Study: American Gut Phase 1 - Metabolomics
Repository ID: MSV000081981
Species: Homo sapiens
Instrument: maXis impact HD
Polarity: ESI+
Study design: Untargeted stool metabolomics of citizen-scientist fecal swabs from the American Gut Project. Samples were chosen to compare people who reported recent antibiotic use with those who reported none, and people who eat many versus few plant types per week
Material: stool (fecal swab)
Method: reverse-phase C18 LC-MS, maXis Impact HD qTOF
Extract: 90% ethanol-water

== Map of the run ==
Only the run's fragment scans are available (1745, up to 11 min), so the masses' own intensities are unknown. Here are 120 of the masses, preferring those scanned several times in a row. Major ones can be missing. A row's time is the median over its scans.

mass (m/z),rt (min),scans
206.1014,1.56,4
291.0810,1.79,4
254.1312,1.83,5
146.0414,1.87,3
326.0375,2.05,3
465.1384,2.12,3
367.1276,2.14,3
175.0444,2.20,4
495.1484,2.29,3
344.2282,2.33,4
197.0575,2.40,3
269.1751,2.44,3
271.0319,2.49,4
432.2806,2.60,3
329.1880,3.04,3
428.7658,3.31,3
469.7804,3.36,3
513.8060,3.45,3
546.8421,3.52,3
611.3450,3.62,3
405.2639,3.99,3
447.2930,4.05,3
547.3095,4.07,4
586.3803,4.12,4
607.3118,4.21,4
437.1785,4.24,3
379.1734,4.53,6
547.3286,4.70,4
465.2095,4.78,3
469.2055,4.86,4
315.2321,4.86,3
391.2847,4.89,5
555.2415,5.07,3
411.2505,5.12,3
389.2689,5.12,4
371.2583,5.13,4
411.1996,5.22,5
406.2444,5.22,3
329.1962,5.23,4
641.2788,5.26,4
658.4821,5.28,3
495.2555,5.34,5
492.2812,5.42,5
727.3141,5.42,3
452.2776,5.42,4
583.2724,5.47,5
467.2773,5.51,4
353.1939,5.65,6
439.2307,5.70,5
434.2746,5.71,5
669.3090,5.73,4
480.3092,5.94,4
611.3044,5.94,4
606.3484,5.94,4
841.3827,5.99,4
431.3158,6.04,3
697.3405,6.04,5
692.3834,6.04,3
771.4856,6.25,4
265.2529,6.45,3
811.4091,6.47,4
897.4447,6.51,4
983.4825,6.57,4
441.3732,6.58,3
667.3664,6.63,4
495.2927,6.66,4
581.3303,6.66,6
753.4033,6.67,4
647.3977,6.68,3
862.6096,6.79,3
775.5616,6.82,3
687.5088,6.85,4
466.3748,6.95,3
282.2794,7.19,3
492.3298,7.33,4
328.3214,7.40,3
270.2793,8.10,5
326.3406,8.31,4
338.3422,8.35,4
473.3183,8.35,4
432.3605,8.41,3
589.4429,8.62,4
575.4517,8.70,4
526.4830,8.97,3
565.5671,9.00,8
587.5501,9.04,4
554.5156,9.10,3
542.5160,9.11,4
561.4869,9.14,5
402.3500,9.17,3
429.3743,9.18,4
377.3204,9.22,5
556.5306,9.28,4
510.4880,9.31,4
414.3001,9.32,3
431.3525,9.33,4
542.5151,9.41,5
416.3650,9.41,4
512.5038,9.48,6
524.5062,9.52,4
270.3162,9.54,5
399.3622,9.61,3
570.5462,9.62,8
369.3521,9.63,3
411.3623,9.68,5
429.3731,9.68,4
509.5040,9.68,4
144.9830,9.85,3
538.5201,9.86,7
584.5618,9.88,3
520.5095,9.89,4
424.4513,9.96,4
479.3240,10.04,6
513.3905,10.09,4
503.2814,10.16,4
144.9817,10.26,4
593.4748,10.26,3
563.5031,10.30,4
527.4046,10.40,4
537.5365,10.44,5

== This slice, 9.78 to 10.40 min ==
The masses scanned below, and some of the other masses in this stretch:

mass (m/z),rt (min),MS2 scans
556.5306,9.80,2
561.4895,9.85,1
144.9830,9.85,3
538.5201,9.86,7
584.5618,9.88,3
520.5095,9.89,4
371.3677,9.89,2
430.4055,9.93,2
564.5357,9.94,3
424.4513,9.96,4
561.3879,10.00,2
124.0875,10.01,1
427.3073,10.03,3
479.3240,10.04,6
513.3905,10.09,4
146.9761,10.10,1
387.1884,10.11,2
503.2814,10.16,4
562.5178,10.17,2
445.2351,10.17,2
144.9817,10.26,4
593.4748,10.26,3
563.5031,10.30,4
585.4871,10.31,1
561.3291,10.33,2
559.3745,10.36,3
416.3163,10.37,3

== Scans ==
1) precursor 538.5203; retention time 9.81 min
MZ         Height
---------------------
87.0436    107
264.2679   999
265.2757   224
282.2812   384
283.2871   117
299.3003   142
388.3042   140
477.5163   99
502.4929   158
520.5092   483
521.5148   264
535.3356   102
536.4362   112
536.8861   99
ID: [M+H]+ of Cer 18:1;O2/16:0, C34H67NO3 (rule-based lipid annotation).
Peak assignments:
87.0436 = C4H7O2+
264.2679 = C18H34N+
520.5092 = C34H66NO2+

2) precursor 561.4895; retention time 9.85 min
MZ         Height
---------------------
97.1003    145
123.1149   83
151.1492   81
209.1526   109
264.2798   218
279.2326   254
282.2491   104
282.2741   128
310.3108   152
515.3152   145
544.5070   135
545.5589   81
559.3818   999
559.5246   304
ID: The ion is C36H65O4+. This scan alone may not settle the call.

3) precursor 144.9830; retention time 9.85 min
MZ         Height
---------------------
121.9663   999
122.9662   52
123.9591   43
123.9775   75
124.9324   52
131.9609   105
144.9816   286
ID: Likely inorganic or metal-containing ion.

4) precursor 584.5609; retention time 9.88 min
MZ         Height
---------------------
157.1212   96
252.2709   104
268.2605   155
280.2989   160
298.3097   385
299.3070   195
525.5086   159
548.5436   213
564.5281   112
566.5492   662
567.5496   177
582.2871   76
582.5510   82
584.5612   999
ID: C36H74NO4+; most likely C36H73NO4 as [M+H]+. No structure assigned. Likely class: Sphingolipids.
Peak assignments:
157.1212 = C9H17O2+
280.2989 = C19H38N+
298.3097 = C19H40NO+
566.5492 = C36H72NO3+
584.5612 = precursor

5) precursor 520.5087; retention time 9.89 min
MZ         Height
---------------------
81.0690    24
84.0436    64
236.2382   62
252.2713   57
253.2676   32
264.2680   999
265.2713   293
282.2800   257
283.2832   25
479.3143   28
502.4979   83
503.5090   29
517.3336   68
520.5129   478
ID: Comes out with scan 1, and together they fit one molecule, C34H67NO3, as [M+H]+ there and [M+H-H2O]+ here. That would make the ion C34H66NO2+.
Peak assignments:
84.0436 = C4H6NO+
236.2382 = C16H30N+
264.2680 = C18H34N+
282.2800 = C18H36NO+
502.4979 = C34H64NO+
520.5129 = precursor

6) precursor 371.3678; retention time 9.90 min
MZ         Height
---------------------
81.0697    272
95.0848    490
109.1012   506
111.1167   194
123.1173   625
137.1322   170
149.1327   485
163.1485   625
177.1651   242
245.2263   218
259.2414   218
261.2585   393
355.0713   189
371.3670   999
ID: The ion is C27H47+. This scan alone may not settle the call.
Peak assignments:
81.0697 = C6H9+
95.0848 = C7H11+
109.1012 = C8H13+
111.1167 = C8H15+
123.1173 = C9H15+
137.1322 = C10H17+
149.1327 = C11H17+
163.1485 = C12H19+
245.2263 = C18H29+
259.2414 = C19H31+
261.2585 = C19H33+
371.3670 = precursor

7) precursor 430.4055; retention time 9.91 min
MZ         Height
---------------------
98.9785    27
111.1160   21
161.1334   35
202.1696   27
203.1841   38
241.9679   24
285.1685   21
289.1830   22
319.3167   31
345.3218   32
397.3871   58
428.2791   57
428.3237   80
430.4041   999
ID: Small ions: 111.1160 C8H15+.

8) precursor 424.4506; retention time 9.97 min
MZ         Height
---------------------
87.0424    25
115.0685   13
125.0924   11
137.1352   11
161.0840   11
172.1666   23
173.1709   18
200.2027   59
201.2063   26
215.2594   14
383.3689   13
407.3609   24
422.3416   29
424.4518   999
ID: Ion formula probably C28H58NO+. This scan alone may not settle the call.

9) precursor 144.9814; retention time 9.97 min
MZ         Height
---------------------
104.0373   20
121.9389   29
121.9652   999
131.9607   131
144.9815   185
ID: Ion formula probably C2H7ClO3P+. Much of the strong signal is not assigned to this ion.

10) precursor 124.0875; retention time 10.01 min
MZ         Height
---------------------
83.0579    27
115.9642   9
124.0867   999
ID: The ion is C6H10N3+. May be an in-source fragment.

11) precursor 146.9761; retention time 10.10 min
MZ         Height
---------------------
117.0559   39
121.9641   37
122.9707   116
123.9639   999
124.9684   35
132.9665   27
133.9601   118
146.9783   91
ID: Likely inorganic or metal-containing ion.

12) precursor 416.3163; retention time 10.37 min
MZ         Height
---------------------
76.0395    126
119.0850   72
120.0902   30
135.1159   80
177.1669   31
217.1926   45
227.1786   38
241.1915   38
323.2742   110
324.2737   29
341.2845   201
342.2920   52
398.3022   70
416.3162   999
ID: The ion is C26H42NO3+. Likely class: Steroids and steroid derivatives.
Peak assignments:
76.0395 = C2H6NO2+
119.0850 = C9H11+
135.1159 = C10H15+
227.1786 = C17H23+
323.2742 = C24H35+
341.2845 = C24H37O+
342.2920 = C24H38O+•
398.3022 = C26H40NO2+
416.3162 = precursor

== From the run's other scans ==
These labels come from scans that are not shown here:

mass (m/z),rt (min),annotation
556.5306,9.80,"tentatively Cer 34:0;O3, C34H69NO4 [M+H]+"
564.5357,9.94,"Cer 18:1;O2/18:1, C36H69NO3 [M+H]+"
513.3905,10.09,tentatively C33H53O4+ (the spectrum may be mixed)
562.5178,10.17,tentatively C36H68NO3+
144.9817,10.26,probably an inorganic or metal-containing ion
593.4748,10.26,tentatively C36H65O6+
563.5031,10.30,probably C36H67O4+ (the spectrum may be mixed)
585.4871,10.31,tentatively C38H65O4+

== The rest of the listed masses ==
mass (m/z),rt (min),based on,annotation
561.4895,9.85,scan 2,probably C36H65O4+
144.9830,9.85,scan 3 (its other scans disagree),probably an inorganic or metal-containing ion
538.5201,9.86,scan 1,"Cer 18:1;O2/16:0, C34H67NO3 [M+H]+"
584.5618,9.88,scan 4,probably C36H73NO4 [M+H]+
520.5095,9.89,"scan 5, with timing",probably [M+H-H2O]+ of the molecule that gives 538.5201 (Cer 18:1;O2/16:0)
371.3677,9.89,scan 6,probably C27H47+
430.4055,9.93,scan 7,unassigned
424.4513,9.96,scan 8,tentatively C28H58NO+
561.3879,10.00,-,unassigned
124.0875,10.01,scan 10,probably C6H10N3+
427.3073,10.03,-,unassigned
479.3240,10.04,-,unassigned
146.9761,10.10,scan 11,probably an inorganic or metal-containing ion
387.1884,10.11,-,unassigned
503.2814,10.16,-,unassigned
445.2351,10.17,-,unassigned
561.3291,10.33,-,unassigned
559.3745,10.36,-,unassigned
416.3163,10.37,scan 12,C26H42NO3+

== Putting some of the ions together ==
- At 9.86 min, 2 masses probably come from one molecule, Cer 18:1;O2/16:0 (C34H67NO3): 538.5201 [M+H]+ and 520.5095 [M+H-H2O]+.